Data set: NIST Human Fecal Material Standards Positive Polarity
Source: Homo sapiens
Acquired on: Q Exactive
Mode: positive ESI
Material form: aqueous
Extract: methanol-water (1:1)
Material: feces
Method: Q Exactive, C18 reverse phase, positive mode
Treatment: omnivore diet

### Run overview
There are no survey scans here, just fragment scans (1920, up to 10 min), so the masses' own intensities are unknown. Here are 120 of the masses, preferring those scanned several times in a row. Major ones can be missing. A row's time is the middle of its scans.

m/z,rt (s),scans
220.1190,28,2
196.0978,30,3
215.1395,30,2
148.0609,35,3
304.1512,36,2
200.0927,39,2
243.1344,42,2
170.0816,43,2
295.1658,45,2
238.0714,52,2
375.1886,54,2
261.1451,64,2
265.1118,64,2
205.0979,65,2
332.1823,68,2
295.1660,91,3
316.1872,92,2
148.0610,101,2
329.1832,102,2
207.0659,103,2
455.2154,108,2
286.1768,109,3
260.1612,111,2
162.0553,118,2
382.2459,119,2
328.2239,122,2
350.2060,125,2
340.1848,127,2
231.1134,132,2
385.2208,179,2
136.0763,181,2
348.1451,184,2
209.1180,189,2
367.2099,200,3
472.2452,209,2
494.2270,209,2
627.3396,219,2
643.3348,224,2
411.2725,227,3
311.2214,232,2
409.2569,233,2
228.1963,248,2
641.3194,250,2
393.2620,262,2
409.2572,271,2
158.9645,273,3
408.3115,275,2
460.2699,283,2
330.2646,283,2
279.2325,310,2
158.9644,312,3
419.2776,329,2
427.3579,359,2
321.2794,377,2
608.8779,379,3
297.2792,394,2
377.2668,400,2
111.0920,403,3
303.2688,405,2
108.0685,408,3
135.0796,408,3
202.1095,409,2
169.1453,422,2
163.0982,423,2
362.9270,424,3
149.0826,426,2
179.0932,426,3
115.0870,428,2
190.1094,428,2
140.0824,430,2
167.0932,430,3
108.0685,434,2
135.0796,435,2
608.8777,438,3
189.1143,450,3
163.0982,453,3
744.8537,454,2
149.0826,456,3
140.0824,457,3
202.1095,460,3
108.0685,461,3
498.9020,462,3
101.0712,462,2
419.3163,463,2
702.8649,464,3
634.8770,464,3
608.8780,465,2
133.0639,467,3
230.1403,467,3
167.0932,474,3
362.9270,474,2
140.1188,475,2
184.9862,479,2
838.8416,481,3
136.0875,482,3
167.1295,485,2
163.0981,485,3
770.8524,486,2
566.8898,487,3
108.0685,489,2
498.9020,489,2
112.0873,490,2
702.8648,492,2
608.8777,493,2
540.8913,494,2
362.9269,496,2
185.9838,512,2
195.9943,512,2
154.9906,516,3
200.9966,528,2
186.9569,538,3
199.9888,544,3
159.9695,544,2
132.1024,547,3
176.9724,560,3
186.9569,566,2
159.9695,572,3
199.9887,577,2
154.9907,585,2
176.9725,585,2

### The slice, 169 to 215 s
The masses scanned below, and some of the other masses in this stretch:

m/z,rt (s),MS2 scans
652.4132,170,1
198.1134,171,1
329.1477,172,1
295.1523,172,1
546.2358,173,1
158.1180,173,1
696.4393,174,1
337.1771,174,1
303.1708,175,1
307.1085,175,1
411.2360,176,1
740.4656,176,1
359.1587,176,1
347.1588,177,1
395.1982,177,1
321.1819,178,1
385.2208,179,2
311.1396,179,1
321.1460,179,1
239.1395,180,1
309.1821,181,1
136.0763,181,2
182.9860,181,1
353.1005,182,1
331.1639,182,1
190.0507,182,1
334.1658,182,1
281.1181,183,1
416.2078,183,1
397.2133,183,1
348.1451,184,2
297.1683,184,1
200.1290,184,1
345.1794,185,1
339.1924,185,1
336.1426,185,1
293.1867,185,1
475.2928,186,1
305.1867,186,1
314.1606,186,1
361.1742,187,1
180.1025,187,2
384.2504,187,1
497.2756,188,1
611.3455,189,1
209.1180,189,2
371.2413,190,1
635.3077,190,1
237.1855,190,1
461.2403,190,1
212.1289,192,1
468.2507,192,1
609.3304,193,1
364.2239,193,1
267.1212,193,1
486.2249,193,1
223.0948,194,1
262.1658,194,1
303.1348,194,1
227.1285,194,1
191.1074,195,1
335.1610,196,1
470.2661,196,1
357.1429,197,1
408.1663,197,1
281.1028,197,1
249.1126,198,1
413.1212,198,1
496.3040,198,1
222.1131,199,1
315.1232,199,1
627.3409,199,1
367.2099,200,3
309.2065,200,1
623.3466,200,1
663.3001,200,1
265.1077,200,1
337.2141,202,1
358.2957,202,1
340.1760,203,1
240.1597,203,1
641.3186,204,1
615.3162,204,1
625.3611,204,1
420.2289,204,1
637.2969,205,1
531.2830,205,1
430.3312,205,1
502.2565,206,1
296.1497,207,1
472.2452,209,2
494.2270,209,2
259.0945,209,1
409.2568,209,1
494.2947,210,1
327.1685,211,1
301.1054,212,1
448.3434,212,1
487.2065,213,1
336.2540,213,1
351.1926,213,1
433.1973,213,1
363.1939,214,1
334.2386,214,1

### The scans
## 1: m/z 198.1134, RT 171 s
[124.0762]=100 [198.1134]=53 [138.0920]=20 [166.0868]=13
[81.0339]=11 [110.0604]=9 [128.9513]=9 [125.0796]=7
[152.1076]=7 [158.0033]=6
Composition C10H16NO3+; not identified further. Possibly formed in the source. (p = 0.92).
Peak formulas, by exact mass:
  198.1134: C10H16NO3+ precursor
  166.0868: C9H12NO2+ (loss of CH4O)
  152.1076: C9H14NO+ (loss of CH2O2)
  138.0920: C8H12NO+ (loss of C2H4O2)
  124.0762: C7H10NO+ (loss of C3H6O2)
  110.0604: C6H8NO+ (loss of C4H8O2)
  81.0339: C5H5O+

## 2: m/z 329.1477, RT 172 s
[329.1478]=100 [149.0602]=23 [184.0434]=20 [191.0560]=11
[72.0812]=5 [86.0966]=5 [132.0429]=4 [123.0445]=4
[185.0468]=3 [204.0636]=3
Composition C16H22N2NaO4+; not identified further. Another ion of the same compound would help confirm this. (p = 0.96).
Peak formulas, by exact mass:
  329.1478: C16H22N2NaO4+ precursor
  204.0636: C9H11NNaO3+
  191.0560: C8H10NNaO3+•
  149.0602: C9H9O2+
  132.0429: C6H7NNaO+
  123.0445: C7H7O2+
  86.0966: C5H12N+
  72.0812: C4H10N+

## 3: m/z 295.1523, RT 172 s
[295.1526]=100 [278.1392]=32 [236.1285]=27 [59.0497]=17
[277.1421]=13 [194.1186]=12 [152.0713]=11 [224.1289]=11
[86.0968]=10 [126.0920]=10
Mass differences fit H2O to 277.1421. Low-mass fragments fit 126.0920 C7H12NO+, 86.0968 C5H12N+, 59.0497 C3H7O+. Often a marker: 86.0968 (leucine or isoleucine immonium); isomers are possible.

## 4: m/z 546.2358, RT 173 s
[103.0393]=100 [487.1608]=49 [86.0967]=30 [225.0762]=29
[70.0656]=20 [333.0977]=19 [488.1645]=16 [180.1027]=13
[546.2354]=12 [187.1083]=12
Low-mass fragments fit 103.0393 C4H7O3+, 86.0967 C5H12N+, 70.0656 C4H8N+. Often a marker: 86.0967 (leucine or isoleucine immonium), 70.0656 (proline immonium); isomers are possible.

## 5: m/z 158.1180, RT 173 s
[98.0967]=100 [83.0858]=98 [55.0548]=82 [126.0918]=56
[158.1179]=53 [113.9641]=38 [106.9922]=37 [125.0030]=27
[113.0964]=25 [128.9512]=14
Ion C8H16NO2+, likely [M+H]+ of C8H15NO2; structure open. (p = 0.85).
Peak formulas, by exact mass:
  158.1179: C8H16NO2+ precursor
  126.0918: C7H12NO+ (loss of CH4O)
  113.0964: C7H13O+ (loss of CH3NO)
  98.0967: C6H12N+ (loss of C2H4O2)
  83.0858: C6H11+ (loss of C2H5NO2)
  55.0548: C4H7+

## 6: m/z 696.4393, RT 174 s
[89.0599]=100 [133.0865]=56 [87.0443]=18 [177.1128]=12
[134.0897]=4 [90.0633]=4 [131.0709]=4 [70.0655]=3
Likely HO-PEG15-OH, OCCOCCOCCOCCOCCOCCOCCOCCOCCOCCOCCOCCOCCOCCOCCO (C30H62O16, [M+NH4]+). (p = 0.89). Class: Organooxygen compounds.
Peak formulas, by exact mass:
  177.1128: C8H17O4+ (piece *CCOCCOCCOCCO)
  133.0865: C6H13O3+ (piece *CCOCCOCCO)
  89.0599: C4H9O2+ (piece *CCOCCO)
  87.0443: C4H7O2+
Chance of each structure for C30H62O16 [M+NH4]+:
  0.89 HO-PEG15-OH, OCCOCCOCCOCCOCCOCCOCCOCCOCCOCCOCCOCCOCCOCCOCCO
  0.11 not listed

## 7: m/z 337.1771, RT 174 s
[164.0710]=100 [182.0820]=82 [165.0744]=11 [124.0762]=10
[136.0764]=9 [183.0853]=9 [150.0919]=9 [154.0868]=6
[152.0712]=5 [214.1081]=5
Ion C17H25N2O5+, likely [M+H]+ of C17H24N2O5; structure open. This scan alone may not settle the call. (p = 0.73).
Peak formulas, by exact mass:
  214.1081: C10H16NO4+
  182.0820: C9H12NO3+
  164.0710: C9H10NO2+
  154.0868: C8H12NO2+
  152.0712: C8H10NO2+
  150.0919: C9H12NO+
  136.0764: C8H10NO+
  124.0762: C7H10NO+

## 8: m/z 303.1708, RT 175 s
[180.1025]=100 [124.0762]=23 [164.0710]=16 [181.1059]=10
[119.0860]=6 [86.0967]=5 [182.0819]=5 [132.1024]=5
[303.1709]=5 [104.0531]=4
Ion formula probably C17H23N2O3+. (p = 0.53).
Peak formulas, by exact mass:
  303.1709: C17H23N2O3+ precursor
  182.0819: C9H12NO3+
  180.1025: C10H14NO2+
  164.0710: C9H10NO2+
  132.1024: C6H14NO2+
  124.0762: C7H10NO+
  119.0860: C9H11+
  86.0967: C5H12N+

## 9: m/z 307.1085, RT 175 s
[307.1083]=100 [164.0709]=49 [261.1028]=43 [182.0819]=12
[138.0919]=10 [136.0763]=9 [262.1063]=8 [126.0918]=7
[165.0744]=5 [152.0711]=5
Ion formula probably C18H15N2O3+. (p = 0.59).
Peak formulas, by exact mass:
  307.1083: C18H15N2O3+ precursor
  261.1028: C17H13N2O+ (loss of CH2O2)
  164.0709: C9H10NO2+
  152.0711: C8H10NO2+
  136.0763: C8H10NO+

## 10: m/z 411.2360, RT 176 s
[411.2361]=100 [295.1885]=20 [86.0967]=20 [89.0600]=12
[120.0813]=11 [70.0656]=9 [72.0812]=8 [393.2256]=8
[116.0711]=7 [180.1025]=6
Ion C18H31N6O5+; neutral C18H30N6O5, RDBE 7; structure open.
Peak formulas, by exact mass:
  411.2361: C18H31N6O5+ precursor
  393.2256: C18H29N6O4+ (loss of H2O)
  295.1885: C13H23N6O2+
  180.1025: C10H14NO2+
  120.0813: C8H10N+
  116.0711: C5H10NO2+
  86.0967: C5H12N+
  72.0812: C4H10N+
  70.0656: C4H8N+

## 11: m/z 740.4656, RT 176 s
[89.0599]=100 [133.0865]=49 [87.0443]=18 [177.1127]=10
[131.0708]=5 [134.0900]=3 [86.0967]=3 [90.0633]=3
Likely HO-PEG16-OH, OCCOCCOCCOCCOCCOCCOCCOCCOCCOCCOCCOCCOCCOCCOCCOCCO (C32H66O17, [M+NH4]+). (p = 0.84). Class: Organooxygen compounds.
Peak formulas, by exact mass:
  177.1127: C8H17O4+ (piece *CCOCCOCCOCCO)
  133.0865: C6H13O3+ (piece *CCOCCOCCO)
  131.0708: C6H11O3+
  89.0599: C4H9O2+ (piece *CCOCCO)
  87.0443: C4H7O2+
Chance of each structure for C32H66O17 [M+NH4]+:
  0.84 HO-PEG16-OH, OCCOCCOCCOCCOCCOCCOCCOCCOCCOCCOCCOCCOCCOCCOCCOCCO
  0.16 not listed

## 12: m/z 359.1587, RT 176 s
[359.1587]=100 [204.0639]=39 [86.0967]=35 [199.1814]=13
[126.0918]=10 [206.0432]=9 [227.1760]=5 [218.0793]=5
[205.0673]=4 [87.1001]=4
Appears at about the same time as scan 7, and the two masses fit one molecule, C17H24N2O5, as [M+H]+ there and [M+Na]+ here. The ion is then C17H24N2NaO5+.
Peak formulas, by exact mass:
  359.1587: C17H24N2NaO5+ precursor
  218.0793: C10H13NNaO3+
  206.0432: C8H9NNaO4+
  204.0639: C9H11NNaO3+
  126.0918: C7H12NO+
  86.0967: C5H12N+

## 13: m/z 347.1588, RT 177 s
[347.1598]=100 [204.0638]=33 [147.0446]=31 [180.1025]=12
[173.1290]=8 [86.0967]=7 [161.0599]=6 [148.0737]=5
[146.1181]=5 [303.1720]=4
Low-mass fragments fit 173.1290 C8H17N2O2+, 146.1181 C7H16NO2+, 86.0967 C5H12N+. Often a marker: 86.0967 (leucine or isoleucine immonium); isomers are possible. Tentative formulas, best first: C16H24N2NaO5+ 0.11.

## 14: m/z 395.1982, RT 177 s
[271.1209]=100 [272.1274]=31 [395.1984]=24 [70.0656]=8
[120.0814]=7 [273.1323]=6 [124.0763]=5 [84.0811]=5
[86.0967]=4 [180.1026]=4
Ion formula probably C23H27N2O4+. This scan alone may not settle the call. (p = 0.76).
Peak formulas, by exact mass:
  395.1984: C23H27N2O4+ precursor
  271.1209: C16H17NO3+•
  180.1026: C10H14NO2+
  124.0763: C7H10NO+
  120.0814: C8H10N+
  86.0967: C5H12N+
  84.0811: C5H10N+
  70.0656: C4H8N+

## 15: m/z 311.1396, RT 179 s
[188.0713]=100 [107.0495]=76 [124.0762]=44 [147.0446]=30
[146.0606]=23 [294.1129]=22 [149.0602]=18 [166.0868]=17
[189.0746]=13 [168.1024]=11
Ion C18H19N2O3+, likely [M+H]+ of C18H18N2O3; structure open. (p = 0.89).
Peak formulas, by exact mass:
  294.1129: C18H16NO3+ (loss of NH3)
  188.0713: C11H10NO2+
  168.1024: C9H14NO2+
  166.0868: C9H12NO2+
  149.0602: C9H9O2+
  147.0446: C9H7O2+
  146.0606: C9H8NO+
  124.0762: C7H10NO+
  107.0495: C7H7O+
Chance of each structure for C18H18N2O3 [M+H]+:
  0.10 O=C(O)C(Cc1c[nH]c2ccccc12)NCc1ccc(O)cc1
  0.03 O=C(O)C(Cc1c[nH]c2ccccc12)NCc1ccccc1O
  0.87 not listed

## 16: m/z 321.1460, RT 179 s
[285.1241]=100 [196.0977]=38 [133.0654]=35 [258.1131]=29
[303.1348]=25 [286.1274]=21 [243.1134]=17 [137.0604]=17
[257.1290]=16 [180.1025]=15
Ion formula probably C16H21N2O5+. (p = 0.81).
Peak formulas, by exact mass:
  303.1348: C16H19N2O4+ (loss of H2O)
  285.1241: C16H17N2O3+ (loss of 2 H2O)
  258.1131: C15H16NO3+ (loss of CH5NO2)
  257.1290: C15H17N2O2+ (loss of CH2O2 + H2O)
  243.1134: C14H15N2O2+ (loss of C2H6O3)
  196.0977: C10H14NO3+
  180.1025: C10H14NO2+
  137.0604: C8H9O2+
  133.0654: C9H9O+

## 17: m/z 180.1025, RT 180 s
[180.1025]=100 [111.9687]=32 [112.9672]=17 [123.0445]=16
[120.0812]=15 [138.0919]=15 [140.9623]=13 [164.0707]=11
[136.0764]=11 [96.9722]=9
Composition C10H14NO2+; not identified further.

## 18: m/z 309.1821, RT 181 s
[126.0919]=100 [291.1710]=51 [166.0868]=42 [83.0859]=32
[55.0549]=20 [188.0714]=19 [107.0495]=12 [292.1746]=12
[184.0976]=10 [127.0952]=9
Ion formula probably C16H25N2O4+. Another ion of the same compound would help confirm this. (p = 0.62).
Peak formulas, by exact mass:
  291.1710: C16H23N2O3+ (loss of H2O)
  184.0976: C9H14NO3+
  166.0868: C9H12NO2+
  126.0919: C7H12NO+
  107.0495: C7H7O+
  83.0859: C6H11+
  55.0549: C4H7+

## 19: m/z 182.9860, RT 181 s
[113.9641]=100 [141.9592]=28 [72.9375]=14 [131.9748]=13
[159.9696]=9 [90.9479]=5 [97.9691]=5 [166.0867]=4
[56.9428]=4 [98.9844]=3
Likely inorganic or metal-containing ion. (p = 0.80)

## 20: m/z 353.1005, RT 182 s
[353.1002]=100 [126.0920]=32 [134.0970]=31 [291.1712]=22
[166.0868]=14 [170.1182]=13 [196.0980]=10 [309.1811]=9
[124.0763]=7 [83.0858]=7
Low-mass fragments fit 170.1182 C9H16NO2+, 134.0970 C9H12N+, 126.0920 C7H12NO+, 124.0763 C7H10NO+, 83.0858 C6H11+.

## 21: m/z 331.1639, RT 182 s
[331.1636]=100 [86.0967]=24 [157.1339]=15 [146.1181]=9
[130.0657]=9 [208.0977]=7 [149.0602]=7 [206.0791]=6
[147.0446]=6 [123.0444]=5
Ion formula probably C16H24N2NaO4+. This scan alone may not settle the call. (p = 0.75).
Peak formulas, by exact mass:
  331.1636: C16H24N2NaO4+ precursor
  208.0977: C11H14NO3+
  206.0791: C9H13NNaO3+
  157.1339: C8H17N2O+
  149.0602: C9H9O2+
  147.0446: C9H7O2+
  146.1181: C7H16NO2+
  130.0657: C9H8N+
  123.0444: C7H7O2+
  86.0967: C5H12N+

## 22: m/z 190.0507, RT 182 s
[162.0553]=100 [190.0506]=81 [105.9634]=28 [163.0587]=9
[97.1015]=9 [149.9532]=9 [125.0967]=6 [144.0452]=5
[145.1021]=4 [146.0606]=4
[M+H]+ of C10H7NO3; a weak lead is Kynurenic acid, O=C(O)c1cc(=O)c2ccccc2[nH]1 or something close to it. (p = 0.52). Class: Quinolines and derivatives.
Peak formulas, by exact mass:
  190.0506: C10H8NO3+ precursor
  162.0553: C9H8NO2+ (loss of CO)
  146.0606: C9H8NO+ (loss of CO2)
  144.0452: C9H6NO+ (loss of CH2O2)
Chance of each structure for C10H7NO3 [M+H]+:
  0.26 Kynurenic acid, O=C(O)c1cc(=O)c2ccccc2[nH]1
  0.05 8-hydroxy-2-quinolinecarboxylic acid, O=C(O)c1ccc2cccc(O)c2n1
  0.69 not listed

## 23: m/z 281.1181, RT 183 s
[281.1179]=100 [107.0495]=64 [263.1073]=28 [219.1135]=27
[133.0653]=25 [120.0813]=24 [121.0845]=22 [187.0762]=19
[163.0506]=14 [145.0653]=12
Mass differences fit H2O to 263.1073. Low-mass fragments fit 120.0813 C8H10N+, 107.0495 C7H7O+. Often a marker: 120.0813 (phenylalanine immonium); isomers are possible.

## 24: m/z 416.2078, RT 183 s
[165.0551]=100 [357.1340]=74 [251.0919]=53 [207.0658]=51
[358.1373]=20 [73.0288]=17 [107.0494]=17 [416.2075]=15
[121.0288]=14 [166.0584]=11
Ion formula probably C23H30NO6+. (p = 0.55).
Peak formulas, by exact mass:
  416.2075: C23H30NO6+ precursor
  357.1340: C20H21O6+ (loss of C3H9N)
  251.0919: C13H15O5+
  207.0658: C11H11O4+
  165.0551: C9H9O3+
  121.0288: C7H5O2+
  107.0494: C7H7O+
  73.0288: C3H5O2+

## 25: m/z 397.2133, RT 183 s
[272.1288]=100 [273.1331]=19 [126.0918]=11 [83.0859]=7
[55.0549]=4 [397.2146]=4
Ion formula probably C23H29N2O4+. (p = 0.67).
Peak formulas, by exact mass:
  397.2146: C23H29N2O4+ precursor
  272.1288: C16H18NO3+
  126.0918: C7H12NO+
  83.0859: C6H11+
  55.0549: C4H7+

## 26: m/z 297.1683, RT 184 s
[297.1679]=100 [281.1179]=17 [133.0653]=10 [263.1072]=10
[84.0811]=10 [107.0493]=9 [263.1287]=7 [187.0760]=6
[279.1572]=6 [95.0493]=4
Mass differences fit H2O to 279.1572. Low-mass fragments fit 107.0493 C7H7O+, 95.0493 C6H7O+, 84.0811 C5H10N+. Often a marker: 84.0811 (lysine or pipecolate immonium); isomers are possible.

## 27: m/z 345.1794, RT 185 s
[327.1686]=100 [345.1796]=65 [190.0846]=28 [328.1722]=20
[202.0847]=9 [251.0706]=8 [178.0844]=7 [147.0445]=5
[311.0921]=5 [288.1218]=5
Mass differences fit H2O to 327.1686. Tentative formulas, best first: C17H26N2NaO4+ 0.21.

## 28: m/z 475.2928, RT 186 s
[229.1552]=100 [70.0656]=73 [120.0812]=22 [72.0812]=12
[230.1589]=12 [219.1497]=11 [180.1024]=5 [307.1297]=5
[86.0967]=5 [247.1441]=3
Ion C25H39N4O5+, likely [M+H]+ of C25H38N4O5; structure open. (p = 1.00). Class: Polypeptides.
Peak formulas, by exact mass:
  307.1297: C15H19N2O5+
  229.1552: C11H21N2O3+
  219.1497: C13H19N2O+
  180.1024: C10H14NO2+
  120.0812: C8H10N+
  86.0967: C5H12N+
  72.0812: C4H10N+
  70.0656: C4H8N+
Chance of each structure for C25H38N4O5 [M+H]+:
  0.08 CCC(C)C(NC(=O)C1CCCN1C(=O)C(Cc1ccccc1)NC(=O)C(N)C(C)C)C(=O)O (in silico)
  0.07 CC(C)CC(NC(=O)C1CCCN1C(=O)C(Cc1ccccc1)NC(=O)C(N)C(C)C)C(=O)O (in silico)
  0.85 not listed

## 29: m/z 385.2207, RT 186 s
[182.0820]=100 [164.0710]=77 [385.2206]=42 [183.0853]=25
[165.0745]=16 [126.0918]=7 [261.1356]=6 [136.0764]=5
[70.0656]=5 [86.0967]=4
Ion formula probably C18H34NaO7+. Another ion of the same compound would help confirm this. Much of the strong signal is not assigned to this ion.

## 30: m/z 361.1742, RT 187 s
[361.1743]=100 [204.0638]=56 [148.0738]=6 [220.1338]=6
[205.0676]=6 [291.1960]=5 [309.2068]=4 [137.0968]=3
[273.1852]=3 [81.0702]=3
Composition C17H26N2NaO5+; not identified further. Another ion of the same compound would help confirm this. (p = 0.94).
Peak formulas, by exact mass:
  361.1743: C17H26N2NaO5+ precursor
  220.1338: C13H18NO2+
  204.0638: C9H11NNaO3+
  148.0738: C7H11NNaO+
  137.0968: C9H13O+
  81.0702: C6H9+

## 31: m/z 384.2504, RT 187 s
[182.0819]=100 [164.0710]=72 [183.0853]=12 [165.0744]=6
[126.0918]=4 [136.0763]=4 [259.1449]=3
Ion formula probably C19H34N3O5+. This scan alone may not settle the call. (p = 0.76).
Peak formulas, by exact mass:
  182.0819: C9H12NO3+
  164.0710: C9H10NO2+
  126.0918: C7H12NO+

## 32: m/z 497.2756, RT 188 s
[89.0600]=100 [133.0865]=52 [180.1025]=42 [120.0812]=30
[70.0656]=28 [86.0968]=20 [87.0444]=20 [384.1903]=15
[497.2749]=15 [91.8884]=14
Appears at about the same time as scan 28, and the two masses fit one molecule, C25H38N4O5, as [M+H]+ there and [M+Na]+ here. From this scan alone: Low-mass fragments fit 133.0865 C6H13O3+, 120.0812 C8H10N+, 89.0600 C4H9O2+, 87.0444 C4H7O2+, 86.0968 C5H12N+, 70.0656 C4H8N+. Often a marker: 133.0865 (polyethylene glycol unit), 120.0812 (phenylalanine immonium), 89.0600 (polyethylene glycol unit); isomers are possible.

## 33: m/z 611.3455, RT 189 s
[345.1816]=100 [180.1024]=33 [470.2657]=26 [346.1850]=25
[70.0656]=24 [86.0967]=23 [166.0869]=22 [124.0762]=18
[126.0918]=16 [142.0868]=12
Ion C33H47N4O7+, likely [M+H]+ of C33H46N4O7; structure open. (p = 0.79).
Peak formulas, by exact mass:
  470.2657: C26H36N3O5+
  345.1816: C19H25N2O4+
  180.1024: C10H14NO2+
  166.0869: C9H12NO2+
  142.0868: C7H12NO2+
  126.0918: C7H12NO+
  124.0762: C7H10NO+
  86.0967: C5H12N+
  70.0656: C4H8N+

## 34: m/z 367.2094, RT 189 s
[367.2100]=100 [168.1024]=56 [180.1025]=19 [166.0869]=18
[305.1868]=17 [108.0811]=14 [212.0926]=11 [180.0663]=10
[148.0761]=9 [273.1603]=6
Ion formula probably C18H32NaO6+. Another ion of the same compound would help confirm this. Much of the strong signal is not assigned to this ion.

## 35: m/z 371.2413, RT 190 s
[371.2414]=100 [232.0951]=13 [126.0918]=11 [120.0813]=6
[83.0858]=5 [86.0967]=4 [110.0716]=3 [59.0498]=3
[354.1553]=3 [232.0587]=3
Low-mass fragments fit 126.0918 C7H12NO+, 120.0813 C8H10N+, 110.0716 C5H8N3+, 86.0967 C5H12N+, 83.0858 C6H11+, 59.0498 C3H7O+. Often a marker: 120.0813 (phenylalanine immonium), 110.0716 (histidine immonium), 86.0967 (leucine or isoleucine immonium); isomers are possible.

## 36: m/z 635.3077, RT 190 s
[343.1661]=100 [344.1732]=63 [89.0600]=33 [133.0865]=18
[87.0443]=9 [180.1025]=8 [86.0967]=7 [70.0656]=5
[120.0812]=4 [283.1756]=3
Ion formula probably C34H43N4O8+. The call may need more than this one scan. (p = 0.62).
Peak formulas, by exact mass:
  344.1732: C19H24N2O4+•
  343.1661: C19H23N2O4+
  180.1025: C10H14NO2+
  87.0443: C4H7O2+
  86.0967: C5H12N+
  70.0656: C4H8N+

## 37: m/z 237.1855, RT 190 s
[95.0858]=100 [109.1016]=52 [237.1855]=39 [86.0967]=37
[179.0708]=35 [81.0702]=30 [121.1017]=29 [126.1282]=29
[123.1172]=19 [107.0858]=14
Low-mass fragments fit 123.1172 C9H15+, 121.1017 C9H13+, 109.1016 C8H13+, 107.0858 C8H11+, 95.0858 C7H11+, 86.0967 C5H12N+, 81.0702 C6H9+. Often a marker: 86.0967 (leucine or isoleucine immonium); isomers are possible.

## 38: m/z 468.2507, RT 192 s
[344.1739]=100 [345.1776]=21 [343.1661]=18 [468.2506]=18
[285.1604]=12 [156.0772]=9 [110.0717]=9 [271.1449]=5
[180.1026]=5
Composition C26H34N3O5+; not identified further. Possibly formed in the source. (p = 0.92).
Peak formulas, by exact mass:
  468.2506: C26H34N3O5+ precursor
  344.1739: C19H24N2O4+•
  343.1661: C19H23N2O4+
  285.1604: C17H21N2O2+
  271.1449: C16H19N2O2+
  180.1026: C10H14NO2+
  156.0772: C6H10N3O2+
  110.0717: C5H8N3+

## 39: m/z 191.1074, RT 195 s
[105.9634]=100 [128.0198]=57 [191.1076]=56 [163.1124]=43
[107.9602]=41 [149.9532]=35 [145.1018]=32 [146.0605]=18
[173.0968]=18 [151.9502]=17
Composition C12H15O2+; not identified further. This scan alone may not settle the call. Much of the strong signal is not assigned to this ion.

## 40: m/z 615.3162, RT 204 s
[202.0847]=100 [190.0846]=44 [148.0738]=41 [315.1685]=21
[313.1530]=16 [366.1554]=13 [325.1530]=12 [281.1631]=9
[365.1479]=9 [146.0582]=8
Tentatively Urobilinogen, CCC1=C(C)C(Cc2[nH]c(Cc3[nH]c(CC4NC(=O)C(C)=C4CC)c(C)c3CCC(=O)O)c(CCC(=O)O)c2C)NC1=O (C33H44N4O6, [M+Na]+). (p = 0.63). Class: Tetrapyrroles and derivatives.
Peak formulas, by exact mass:
  325.1530: C17H22N2NaO3+
  315.1685: C16H24N2NaO3+
  313.1530: C16H22N2NaO3+
  281.1631: C16H22N2NaO+
  202.0847: C10H13NNaO2+
  190.0846: C9H13NNaO2+
  148.0738: C7H11NNaO+
  146.0582: C7H9NNaO+
Chance of each structure for C33H44N4O6 [M+Na]+:
  0.63 Urobilinogen, CCC1=C(C)C(Cc2[nH]c(Cc3[nH]c(CC4NC(=O)C(C)=C4CC)c(C)c3CCC(=O)O)c(CCC(=O)O)c2C)NC1=O
  0.04 CCC1=C(C)C(Cc2[nH]c(Cc3[nH]c(CC4NC(=O)C(CC)=C4C)c(C)c3CCC(=O)O)c(CCC(=O)O)c2C)NC1=O
  0.33 not listed

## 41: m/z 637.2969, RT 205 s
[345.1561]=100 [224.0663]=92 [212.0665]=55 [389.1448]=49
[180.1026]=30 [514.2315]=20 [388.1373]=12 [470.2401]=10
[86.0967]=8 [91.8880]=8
Elutes with scan 40, and the two masses fit one molecule, C33H44N4O6, as [M+Na]+ there and [M+2Na-H]+ here. Without that clue: Low-mass fragments fit 86.0967 C5H12N+.

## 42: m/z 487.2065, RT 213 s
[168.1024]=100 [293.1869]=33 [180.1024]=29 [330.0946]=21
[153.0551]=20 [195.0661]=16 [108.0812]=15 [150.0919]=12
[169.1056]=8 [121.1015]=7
Low-mass fragments fit 153.0551 C8H9O3+, 150.0919 C9H12NO+, 121.1015 C9H13+, 108.0812 C7H10N+. Tentative formulas, best first: C23H32N2NaO8+ 0.18.

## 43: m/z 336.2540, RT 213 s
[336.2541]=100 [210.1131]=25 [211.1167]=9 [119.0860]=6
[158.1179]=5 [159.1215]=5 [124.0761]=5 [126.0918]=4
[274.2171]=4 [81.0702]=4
Ion formula probably C20H34NO3+. (p = 0.53).
Peak formulas, by exact mass:
  336.2541: C20H34NO3+ precursor
  274.2171: C18H28NO+ (loss of C2H6O2)
  210.1131: C11H16NO3+
  158.1179: C8H16NO2+
  126.0918: C7H12NO+
  124.0761: C7H10NO+
  119.0860: C9H11+
  81.0702: C6H9+

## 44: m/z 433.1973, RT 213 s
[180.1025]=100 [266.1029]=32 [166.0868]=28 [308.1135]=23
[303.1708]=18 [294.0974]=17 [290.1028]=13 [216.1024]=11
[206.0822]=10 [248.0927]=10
Ion formula probably C22H29N2O7+. (p = 0.58).
Peak formulas, by exact mass:
  308.1135: C15H18NO6+
  303.1708: C17H23N2O3+
  294.0974: C14H16NO6+
  290.1028: C15H16NO5+
  266.1029: C13H16NO5+
  248.0927: C13H14NO4+
  216.1024: C13H14NO2+
  206.0822: C11H12NO3+
  180.1025: C10H14NO2+
  166.0868: C9H12NO2+

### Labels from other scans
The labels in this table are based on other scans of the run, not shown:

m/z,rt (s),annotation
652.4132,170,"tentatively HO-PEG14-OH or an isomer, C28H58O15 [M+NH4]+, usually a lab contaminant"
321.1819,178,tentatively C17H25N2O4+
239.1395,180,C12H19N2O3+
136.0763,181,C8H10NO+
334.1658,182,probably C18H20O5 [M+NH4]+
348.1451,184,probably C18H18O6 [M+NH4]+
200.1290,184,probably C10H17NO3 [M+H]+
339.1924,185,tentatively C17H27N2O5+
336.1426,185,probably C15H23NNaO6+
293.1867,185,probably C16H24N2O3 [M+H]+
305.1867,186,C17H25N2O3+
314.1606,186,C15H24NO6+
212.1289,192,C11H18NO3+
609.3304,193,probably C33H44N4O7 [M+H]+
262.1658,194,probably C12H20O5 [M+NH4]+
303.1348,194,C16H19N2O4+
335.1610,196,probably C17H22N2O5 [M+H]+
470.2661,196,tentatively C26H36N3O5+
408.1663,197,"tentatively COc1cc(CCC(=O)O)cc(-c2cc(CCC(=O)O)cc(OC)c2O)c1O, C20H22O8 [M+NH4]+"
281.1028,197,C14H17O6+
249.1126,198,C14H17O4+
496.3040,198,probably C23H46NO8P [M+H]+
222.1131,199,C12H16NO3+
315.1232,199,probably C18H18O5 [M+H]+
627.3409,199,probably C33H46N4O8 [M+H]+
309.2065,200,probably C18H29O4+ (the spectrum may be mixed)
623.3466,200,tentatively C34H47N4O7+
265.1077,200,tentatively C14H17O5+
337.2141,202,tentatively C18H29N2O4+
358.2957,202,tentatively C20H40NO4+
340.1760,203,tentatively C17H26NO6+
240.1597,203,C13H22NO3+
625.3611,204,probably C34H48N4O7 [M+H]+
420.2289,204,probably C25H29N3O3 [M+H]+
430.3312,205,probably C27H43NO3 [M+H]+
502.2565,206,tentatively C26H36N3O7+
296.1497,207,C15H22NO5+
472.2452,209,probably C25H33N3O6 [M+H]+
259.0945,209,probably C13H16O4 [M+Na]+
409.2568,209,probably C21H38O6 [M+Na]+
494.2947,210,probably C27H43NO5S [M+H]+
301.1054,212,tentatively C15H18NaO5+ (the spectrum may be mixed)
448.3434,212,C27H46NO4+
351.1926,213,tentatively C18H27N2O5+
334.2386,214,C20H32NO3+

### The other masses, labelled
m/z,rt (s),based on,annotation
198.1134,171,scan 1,C10H16NO3+
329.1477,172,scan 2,probably C16H22N2NaO4+
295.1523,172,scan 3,unassigned
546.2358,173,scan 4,unassigned
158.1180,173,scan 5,probably C8H15NO2 [M+H]+
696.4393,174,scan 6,"likely HO-PEG15-OH, C30H62O16 [M+NH4]+, usually a lab contaminant"
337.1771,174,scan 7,probably C17H24N2O5 [M+H]+
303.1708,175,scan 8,tentatively C17H23N2O3+
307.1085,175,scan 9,tentatively C18H15N2O3+
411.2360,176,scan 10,C18H31N6O5+
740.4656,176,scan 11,"likely HO-PEG16-OH, C32H66O17 [M+NH4]+, usually a lab contaminant"
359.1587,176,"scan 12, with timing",probably [M+Na]+ of the molecule that gives 337.1771 (C17H24N2O5)
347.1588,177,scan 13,unassigned
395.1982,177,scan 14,tentatively C23H27N2O4+
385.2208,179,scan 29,tentatively C18H34NaO7+ (the spectrum may be mixed)
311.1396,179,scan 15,probably C18H18N2O3 [M+H]+
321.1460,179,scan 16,tentatively C16H21N2O5+
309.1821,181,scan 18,tentatively C16H25N2O4+
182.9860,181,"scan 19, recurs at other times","probably an inorganic or metal-containing ion (perhaps background, or a peak's tail)"
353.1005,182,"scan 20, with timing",probably [M+Na]+ of the molecule that gives 348.1451 (C18H18O6)
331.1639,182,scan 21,tentatively C16H24N2NaO4+
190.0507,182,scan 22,"tentatively Kynurenic acid or an isomer, C10H7NO3 [M+H]+"
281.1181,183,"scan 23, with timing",probably [M+H-2H2O]+ of the molecule that gives 334.1658 (C18H20O5)
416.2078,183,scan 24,tentatively C23H30NO6+
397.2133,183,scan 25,tentatively C23H29N2O4+
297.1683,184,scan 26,unassigned
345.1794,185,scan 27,unassigned
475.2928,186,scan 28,probably C25H38N4O5 [M+H]+
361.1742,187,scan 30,probably C17H26N2NaO5+
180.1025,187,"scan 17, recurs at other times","probably C10H14NO2+ (perhaps background, or a peak's tail)"
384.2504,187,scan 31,tentatively C19H34N3O5+
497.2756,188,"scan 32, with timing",probably [M+Na]+ of the molecule that gives 475.2928 (C25H38N4O5)
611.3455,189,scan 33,probably C33H46N4O7 [M+H]+
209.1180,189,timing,probably [M+H-2H2O]+ of the molecule that gives 262.1658 (C12H20O5)
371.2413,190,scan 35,unassigned
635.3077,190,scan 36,tentatively C34H43N4O8+
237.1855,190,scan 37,unassigned
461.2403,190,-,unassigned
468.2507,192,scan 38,probably C26H34N3O5+
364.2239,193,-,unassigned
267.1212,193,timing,probably [M+Na]+ of the molecule that gives 262.1658 (C12H20O5)
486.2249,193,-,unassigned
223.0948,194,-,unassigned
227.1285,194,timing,probably [M+H-H2O]+ of the molecule that gives 262.1658 (C12H20O5)
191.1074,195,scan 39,probably C12H15O2+ (the spectrum may be mixed)
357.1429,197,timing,probably [M+Na]+ of the molecule that gives 335.1610 (C17H22N2O5)
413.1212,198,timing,probably [M+Na]+ of the molecule that gives 408.1663 (C20H22O8)
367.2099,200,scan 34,tentatively C18H32NaO6+ (the spectrum may be mixed)
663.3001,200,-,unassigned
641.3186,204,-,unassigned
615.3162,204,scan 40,"tentatively Urobilinogen, C33H44N4O6 [M+Na]+"
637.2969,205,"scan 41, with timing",probably [M+2Na-H]+ of the molecule that gives 615.3162 (tentatively Urobilinogen)
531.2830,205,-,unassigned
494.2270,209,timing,probably [M+Na]+ of the molecule that gives 472.2452 (C25H33N3O6)
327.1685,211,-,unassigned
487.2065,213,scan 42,unassigned
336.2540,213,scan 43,tentatively C20H34NO3+
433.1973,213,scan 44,tentatively C22H29N2O7+
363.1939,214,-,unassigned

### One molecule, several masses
- At 174 s, 2 masses probably come from one molecule, C17H24N2O5: 337.1771 [M+H]+ and 359.1587 [M+Na]+.
- At 182 s, 2 masses probably come from one molecule, C18H20O5: 334.1658 [M+NH4]+ and 281.1181 [M+H-2H2O]+.
- At 184 s, 2 masses probably come from one molecule, C18H18O6: 348.1451 [M+NH4]+ and 353.1005 [M+Na]+.
- At 186 s, 2 masses probably come from one molecule, C25H38N4O5: 475.2928 [M+H]+ and 497.2756 [M+Na]+.
- At 194 s, 4 masses probably come from one molecule, C12H20O5: 262.1658 [M+NH4]+, 267.1212 [M+Na]+, 227.1285 [M+H-H2O]+ and 209.1180 [M+H-2H2O]+.
- At 196 s, 2 masses probably come from one molecule, C17H22N2O5: 335.1610 [M+H]+ and 357.1429 [M+Na]+.
- At 197 s, 2 masses probably come from one molecule, tentatively COc1cc(CCC(=O)O)cc(-c2cc(CCC(=O)O)cc(OC)c2O)c1O (C20H22O8): 408.1663 [M+NH4]+ and 413.1212 [M+Na]+.
- At 204 s, 2 masses probably come from one molecule, tentatively Urobilinogen (C33H44N4O6): 615.3162 [M+Na]+ and 637.2969 [M+2Na-H]+.
- At 209 s, 2 masses probably come from one molecule, C25H33N3O6: 472.2452 [M+H]+ and 494.2270 [M+Na]+.